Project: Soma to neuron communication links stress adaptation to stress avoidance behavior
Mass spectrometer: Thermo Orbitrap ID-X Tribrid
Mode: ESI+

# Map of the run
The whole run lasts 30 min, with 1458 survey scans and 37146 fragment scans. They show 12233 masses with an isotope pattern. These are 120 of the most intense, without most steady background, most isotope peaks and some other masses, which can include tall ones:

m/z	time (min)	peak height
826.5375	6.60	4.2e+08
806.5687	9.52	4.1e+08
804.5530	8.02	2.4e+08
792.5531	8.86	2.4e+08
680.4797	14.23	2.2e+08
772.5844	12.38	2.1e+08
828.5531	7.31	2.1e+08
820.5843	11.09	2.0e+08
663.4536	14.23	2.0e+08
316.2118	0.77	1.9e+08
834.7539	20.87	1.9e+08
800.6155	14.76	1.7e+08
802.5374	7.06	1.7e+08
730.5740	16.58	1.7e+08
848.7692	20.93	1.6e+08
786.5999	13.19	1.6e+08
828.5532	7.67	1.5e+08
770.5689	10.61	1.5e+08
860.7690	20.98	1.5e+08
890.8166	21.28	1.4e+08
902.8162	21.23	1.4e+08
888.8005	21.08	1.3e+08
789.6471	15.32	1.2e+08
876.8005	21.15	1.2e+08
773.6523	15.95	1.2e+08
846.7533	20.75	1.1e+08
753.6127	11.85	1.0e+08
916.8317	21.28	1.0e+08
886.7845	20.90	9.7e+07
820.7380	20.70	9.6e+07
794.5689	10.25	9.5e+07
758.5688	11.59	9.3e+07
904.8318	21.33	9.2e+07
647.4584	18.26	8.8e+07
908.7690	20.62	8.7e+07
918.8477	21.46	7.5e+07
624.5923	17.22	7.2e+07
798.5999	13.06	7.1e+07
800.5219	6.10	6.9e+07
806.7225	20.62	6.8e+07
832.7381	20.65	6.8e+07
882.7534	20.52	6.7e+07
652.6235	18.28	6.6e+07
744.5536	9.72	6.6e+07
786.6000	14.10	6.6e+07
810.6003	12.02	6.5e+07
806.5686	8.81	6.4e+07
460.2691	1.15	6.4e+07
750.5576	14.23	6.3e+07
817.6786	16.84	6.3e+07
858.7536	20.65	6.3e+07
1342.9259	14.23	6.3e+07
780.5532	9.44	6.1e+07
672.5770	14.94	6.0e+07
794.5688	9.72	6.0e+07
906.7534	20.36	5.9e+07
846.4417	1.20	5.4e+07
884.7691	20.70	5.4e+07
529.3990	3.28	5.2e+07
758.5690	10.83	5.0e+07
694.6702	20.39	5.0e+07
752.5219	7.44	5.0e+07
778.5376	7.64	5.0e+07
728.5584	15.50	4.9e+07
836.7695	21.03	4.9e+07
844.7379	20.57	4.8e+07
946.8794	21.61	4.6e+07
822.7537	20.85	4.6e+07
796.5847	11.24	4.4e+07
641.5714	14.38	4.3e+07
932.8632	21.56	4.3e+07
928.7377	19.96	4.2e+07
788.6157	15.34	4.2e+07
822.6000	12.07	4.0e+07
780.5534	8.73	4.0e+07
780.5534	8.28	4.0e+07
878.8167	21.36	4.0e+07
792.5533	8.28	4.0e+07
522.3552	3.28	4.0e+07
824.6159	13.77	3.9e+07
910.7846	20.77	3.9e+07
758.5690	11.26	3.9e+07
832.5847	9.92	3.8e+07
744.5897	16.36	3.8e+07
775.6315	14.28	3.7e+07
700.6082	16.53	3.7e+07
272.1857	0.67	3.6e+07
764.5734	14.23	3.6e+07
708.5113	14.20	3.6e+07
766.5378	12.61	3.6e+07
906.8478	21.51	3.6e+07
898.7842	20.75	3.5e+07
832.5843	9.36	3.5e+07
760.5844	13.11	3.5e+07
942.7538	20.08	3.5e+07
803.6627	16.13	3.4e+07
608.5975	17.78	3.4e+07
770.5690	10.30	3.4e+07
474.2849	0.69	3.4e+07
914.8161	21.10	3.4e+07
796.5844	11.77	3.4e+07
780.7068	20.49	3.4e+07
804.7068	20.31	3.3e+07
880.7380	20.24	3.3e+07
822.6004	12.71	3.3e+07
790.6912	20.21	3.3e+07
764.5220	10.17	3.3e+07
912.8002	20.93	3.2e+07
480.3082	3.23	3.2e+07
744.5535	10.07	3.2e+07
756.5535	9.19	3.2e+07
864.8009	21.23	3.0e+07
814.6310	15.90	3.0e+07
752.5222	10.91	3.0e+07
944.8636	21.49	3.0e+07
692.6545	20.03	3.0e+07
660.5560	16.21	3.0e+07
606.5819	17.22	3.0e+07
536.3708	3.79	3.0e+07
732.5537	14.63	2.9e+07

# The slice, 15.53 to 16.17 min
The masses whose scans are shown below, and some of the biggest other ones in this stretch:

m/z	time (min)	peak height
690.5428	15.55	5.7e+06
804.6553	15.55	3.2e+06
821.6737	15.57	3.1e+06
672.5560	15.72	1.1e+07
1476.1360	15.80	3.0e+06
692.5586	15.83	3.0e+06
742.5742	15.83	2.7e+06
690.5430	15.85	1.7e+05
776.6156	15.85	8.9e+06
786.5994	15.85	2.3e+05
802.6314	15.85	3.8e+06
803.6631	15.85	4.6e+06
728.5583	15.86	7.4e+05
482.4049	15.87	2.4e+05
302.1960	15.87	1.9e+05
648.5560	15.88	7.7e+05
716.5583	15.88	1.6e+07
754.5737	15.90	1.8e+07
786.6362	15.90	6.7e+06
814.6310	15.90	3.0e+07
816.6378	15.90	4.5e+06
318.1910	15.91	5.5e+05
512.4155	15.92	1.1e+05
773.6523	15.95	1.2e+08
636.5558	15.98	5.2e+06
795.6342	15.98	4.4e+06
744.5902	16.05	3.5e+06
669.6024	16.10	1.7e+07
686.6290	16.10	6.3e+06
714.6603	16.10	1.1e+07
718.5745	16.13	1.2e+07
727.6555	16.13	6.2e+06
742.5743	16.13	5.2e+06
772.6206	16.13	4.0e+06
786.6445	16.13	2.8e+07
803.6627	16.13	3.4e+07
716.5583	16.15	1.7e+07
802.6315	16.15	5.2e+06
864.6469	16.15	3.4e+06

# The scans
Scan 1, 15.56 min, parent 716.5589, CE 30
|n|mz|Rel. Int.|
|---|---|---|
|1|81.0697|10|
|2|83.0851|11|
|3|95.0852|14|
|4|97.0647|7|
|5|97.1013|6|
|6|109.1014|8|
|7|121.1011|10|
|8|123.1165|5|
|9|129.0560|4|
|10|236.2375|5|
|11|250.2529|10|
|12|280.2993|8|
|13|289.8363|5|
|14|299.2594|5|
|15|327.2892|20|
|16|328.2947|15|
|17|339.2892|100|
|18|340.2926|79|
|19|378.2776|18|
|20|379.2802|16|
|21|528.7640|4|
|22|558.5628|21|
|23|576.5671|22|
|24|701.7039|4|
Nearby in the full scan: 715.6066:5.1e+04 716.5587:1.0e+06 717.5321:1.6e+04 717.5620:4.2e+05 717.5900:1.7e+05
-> Ion formula C40H79NO7P+; adduct and structure open. Estimated probability 0.98. Likely class: Glycerophospholipids.
Fragment ions: m/z 81.0697 C6H9+; m/z 83.0851 C6H11+; m/z 95.0852 C7H11+; m/z 97.0647 C6H9O+; m/z 97.1013 C7H13+; m/z 109.1014 C8H13+; m/z 121.1011 C9H13+; m/z 123.1165 C9H15+; m/z 236.2375 C16H30N+; m/z 250.2529 C17H32N+; m/z 280.2993 C19H38N+; m/z 327.2892 C20H39O3+; m/z 339.2892 C21H39O3+; m/z 378.2776 C26H36NO+

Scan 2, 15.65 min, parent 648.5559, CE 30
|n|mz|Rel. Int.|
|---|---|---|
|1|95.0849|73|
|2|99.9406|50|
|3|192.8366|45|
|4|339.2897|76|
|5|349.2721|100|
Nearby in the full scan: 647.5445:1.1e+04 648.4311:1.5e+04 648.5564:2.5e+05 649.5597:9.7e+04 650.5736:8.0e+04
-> Best ion formula, uncertain: C40H74NO5+.
Fragment ions: m/z 95.0849 C7H11+; m/z 339.2897 C21H39O3+; m/z 349.2721 C22H37O3+

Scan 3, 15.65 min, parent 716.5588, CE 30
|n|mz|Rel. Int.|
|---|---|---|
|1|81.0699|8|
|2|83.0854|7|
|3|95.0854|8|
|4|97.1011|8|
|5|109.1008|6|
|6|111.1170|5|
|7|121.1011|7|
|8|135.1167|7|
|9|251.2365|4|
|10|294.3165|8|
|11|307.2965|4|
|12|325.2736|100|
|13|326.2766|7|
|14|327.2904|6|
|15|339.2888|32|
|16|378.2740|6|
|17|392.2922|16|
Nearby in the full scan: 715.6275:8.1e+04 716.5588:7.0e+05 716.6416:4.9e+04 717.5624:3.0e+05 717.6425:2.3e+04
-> Ion formula C40H79NO7P+; adduct and structure open. Estimated probability 0.99. Likely class: Glycerophospholipids.
Fragment ions: m/z 81.0699 C6H9+; m/z 83.0854 C6H11+; m/z 95.0854 C7H11+; m/z 97.1011 C7H13+; m/z 109.1008 C8H13+; m/z 111.1170 C8H15+; m/z 121.1011 C9H13+; m/z 135.1167 C10H15+; m/z 251.2365 C17H31O+; m/z 325.2736 C20H37O3+; m/z 339.2888 C21H39O3+; m/z 392.2922 C20H43NO4P+

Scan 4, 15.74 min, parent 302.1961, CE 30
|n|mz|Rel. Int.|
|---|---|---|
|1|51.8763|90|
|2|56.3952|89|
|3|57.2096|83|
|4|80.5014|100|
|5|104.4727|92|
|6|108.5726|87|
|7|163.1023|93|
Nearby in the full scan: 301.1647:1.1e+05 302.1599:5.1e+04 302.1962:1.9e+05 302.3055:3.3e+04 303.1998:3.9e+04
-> Ion formula C15H28NO5+; adduct and structure open. This scan alone may not settle the call. Much of the strong signal is not assigned to this ion.

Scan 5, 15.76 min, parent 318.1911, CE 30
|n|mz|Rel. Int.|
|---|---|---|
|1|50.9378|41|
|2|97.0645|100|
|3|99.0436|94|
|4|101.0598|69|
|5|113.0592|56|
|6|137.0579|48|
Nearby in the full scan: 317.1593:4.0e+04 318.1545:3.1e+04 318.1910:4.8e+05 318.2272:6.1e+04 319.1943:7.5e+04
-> Best ion formula, uncertain: C15H28NO6+. Estimated probability 0.87.
Fragment ions: m/z 97.0645 C6H9O+; m/z 99.0436 C5H7O2+; m/z 101.0598 C5H9O2+; m/z 113.0592 C6H9O2+

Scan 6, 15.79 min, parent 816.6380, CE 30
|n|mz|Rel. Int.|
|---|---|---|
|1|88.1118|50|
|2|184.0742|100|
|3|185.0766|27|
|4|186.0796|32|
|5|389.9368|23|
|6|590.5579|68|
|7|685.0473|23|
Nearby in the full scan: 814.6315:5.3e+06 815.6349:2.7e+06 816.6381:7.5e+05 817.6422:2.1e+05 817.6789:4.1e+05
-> Best ion formula, uncertain: C46H89NO8P+. The selected precursor is its M+2 isotope peak.

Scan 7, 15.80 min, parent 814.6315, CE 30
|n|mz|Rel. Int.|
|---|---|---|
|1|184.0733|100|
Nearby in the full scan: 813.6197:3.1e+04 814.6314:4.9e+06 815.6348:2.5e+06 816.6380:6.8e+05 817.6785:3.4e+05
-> Ion C46H89NO8P+, likely [M+H]+ of C46H88NO8P; structure open. Estimated probability 0.95. Likely class: Glycerophospholipids.
Fragment ions: m/z 184.0733 C5H15NO4P+

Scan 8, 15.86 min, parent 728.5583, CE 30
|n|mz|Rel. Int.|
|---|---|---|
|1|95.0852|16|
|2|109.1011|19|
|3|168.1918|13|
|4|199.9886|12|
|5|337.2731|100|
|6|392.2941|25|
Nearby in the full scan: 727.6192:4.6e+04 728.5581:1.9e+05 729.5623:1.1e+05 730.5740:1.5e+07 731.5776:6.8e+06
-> Ion formula C41H79NO7P+; adduct and structure open. Estimated probability 1.00. Likely class: Glycerophospholipids.
Fragment ions: m/z 95.0852 C7H11+; m/z 109.1011 C8H13+; m/z 337.2731 C21H37O3+; m/z 392.2941 C27H38NO+

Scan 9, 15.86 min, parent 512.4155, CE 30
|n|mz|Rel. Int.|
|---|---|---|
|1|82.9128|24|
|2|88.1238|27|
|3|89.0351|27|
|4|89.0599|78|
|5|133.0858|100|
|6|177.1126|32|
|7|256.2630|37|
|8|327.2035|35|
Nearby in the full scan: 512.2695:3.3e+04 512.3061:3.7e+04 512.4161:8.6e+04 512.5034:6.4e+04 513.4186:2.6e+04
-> Ion formula C26H58NO8+; adduct and structure open. Estimated probability 0.99. Likely class: Organooxygen compounds.
Fragment ions: m/z 89.0599 C4H9O2+; m/z 133.0858 C6H13O3+; m/z 177.1126 C8H17O4+; m/z 256.2630 C16H34NO+

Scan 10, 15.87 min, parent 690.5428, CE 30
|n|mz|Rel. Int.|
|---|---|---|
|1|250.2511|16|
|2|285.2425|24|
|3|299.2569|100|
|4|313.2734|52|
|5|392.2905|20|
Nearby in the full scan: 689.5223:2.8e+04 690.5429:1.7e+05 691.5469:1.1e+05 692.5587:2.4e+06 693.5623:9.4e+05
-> Ion C38H77NO7P+, likely [M+H]+ of C38H76NO7P; structure open. Estimated probability 0.99. Likely class: Glycerophospholipids.
Fragment ions: m/z 285.2425 C17H33O3+; m/z 299.2569 C18H35O3+; m/z 313.2734 C19H37O3+; m/z 392.2905 C20H43NO4P+

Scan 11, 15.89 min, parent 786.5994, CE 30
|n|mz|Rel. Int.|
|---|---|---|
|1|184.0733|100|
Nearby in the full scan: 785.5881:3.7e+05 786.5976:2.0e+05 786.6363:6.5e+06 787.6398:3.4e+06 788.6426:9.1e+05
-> Ion formula C44H85NO8P+; adduct and structure open. Estimated probability 1.00. Likely class: Glycerophospholipids.
Fragment ions: m/z 184.0733 C5H15NO4P+

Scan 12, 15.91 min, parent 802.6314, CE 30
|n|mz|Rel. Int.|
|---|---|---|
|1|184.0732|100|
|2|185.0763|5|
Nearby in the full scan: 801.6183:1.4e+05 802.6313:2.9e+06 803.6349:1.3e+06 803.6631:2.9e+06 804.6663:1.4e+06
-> Lipid: PC 37:1 (C45H88NO8P, [M+H]+).
Fragment ions: m/z 184.0732 C5H15NO4P+

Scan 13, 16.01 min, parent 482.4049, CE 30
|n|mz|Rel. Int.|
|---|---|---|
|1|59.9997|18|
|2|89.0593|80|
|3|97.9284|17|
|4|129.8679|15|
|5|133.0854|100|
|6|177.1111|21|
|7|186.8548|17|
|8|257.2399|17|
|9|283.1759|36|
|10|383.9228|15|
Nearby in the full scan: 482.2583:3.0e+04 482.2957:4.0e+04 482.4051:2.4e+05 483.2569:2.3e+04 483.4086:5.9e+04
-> [M+NH4]+ of C25H52O7; a weak lead is CCCCCCCCCCCCCOCCOCCOCCOCCOCCOCCO or something close to it. Estimated probability 0.51.
Possible structures for C25H52O7 [M+NH4]+ (probability): CCCCCCCCCCCCCOCCOCCOCCOCCOCCOCCO 0.43; none of these 0.57

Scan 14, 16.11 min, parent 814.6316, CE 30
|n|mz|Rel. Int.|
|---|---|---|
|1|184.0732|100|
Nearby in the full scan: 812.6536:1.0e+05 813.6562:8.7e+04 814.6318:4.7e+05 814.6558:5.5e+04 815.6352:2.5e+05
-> Ion C46H89NO8P+, likely [M+H]+ of C46H88NO8P; structure open. Estimated probability 1.00.
Fragment ions: m/z 184.0732 C5H15NO4P+

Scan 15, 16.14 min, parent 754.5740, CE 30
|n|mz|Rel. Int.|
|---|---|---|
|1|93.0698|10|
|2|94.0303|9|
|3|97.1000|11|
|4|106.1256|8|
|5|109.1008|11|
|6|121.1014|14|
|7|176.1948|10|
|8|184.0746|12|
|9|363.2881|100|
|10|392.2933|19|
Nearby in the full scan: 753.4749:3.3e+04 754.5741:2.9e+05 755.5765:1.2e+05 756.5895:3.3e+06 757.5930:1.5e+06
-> Ion formula C43H81NO7P+; adduct and structure open. Estimated probability 1.00.
Fragment ions: m/z 93.0698 C7H9+; m/z 97.1000 C7H13+; m/z 109.1008 C8H13+; m/z 121.1014 C9H13+; m/z 184.0746 C12H10NO+; m/z 363.2881 C23H39O3+; m/z 392.2933 C27H38NO+

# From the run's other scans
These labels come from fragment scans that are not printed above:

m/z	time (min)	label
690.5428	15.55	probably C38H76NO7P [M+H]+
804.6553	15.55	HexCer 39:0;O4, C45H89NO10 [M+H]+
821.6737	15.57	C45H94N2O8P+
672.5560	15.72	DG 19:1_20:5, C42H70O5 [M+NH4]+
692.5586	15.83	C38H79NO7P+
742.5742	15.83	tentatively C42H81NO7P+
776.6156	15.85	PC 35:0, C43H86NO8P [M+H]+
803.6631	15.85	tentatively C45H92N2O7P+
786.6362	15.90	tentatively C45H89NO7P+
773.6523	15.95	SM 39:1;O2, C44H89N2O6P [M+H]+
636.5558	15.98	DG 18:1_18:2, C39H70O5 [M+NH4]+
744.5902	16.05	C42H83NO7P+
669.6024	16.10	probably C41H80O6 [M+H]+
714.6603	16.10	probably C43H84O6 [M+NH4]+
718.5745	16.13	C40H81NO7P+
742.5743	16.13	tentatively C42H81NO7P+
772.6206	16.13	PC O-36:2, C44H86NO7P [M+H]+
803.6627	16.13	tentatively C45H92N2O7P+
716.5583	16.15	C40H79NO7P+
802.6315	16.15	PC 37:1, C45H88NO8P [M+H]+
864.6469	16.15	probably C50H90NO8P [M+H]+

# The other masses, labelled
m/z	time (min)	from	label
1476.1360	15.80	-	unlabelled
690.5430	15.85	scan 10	probably C38H76NO7P [M+H]+
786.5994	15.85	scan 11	C44H85NO8P+
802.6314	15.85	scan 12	PC 37:1, C45H88NO8P [M+H]+
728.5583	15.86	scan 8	C41H79NO7P+
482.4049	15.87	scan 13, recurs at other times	tentatively CCCCCCCCCCCCCOCCOCCOCCOCCOCCOCCO or an isomer, C25H52O7 [M+NH4]+, usually a lab contaminant (perhaps background, or a peak's tail)
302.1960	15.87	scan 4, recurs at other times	probably C15H28NO5+ (the spectrum may be mixed) (perhaps background, or a peak's tail)
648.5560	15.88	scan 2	tentatively C40H74NO5+
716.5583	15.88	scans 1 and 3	C40H79NO7P+
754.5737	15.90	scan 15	C43H81NO7P+
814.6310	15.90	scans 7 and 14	probably C46H88NO8P [M+H]+
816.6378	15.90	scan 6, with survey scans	probably an isotope peak of 814.6310
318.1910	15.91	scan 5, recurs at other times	tentatively C15H28NO6+ (perhaps background, or a peak's tail)
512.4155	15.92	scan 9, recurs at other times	C26H58NO8+ (perhaps background, or a peak's tail)
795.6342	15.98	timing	probably [M+Na]+ of the molecule that gives 773.6523 (SM 39:1;O2)
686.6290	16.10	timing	probably [M+NH4]+ of the molecule that gives 669.6024 (C41H80O6)
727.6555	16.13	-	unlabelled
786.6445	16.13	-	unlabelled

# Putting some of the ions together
- At 15.95 min, 2 masses probably come from one molecule, SM 39:1;O2 (C44H89N2O6P): 773.6523 [M+H]+ and 795.6342 [M+Na]+.
- At 16.10 min, 2 masses probably come from one molecule, C41H80O6: 669.6024 [M+H]+ and 686.6290 [M+NH4]+.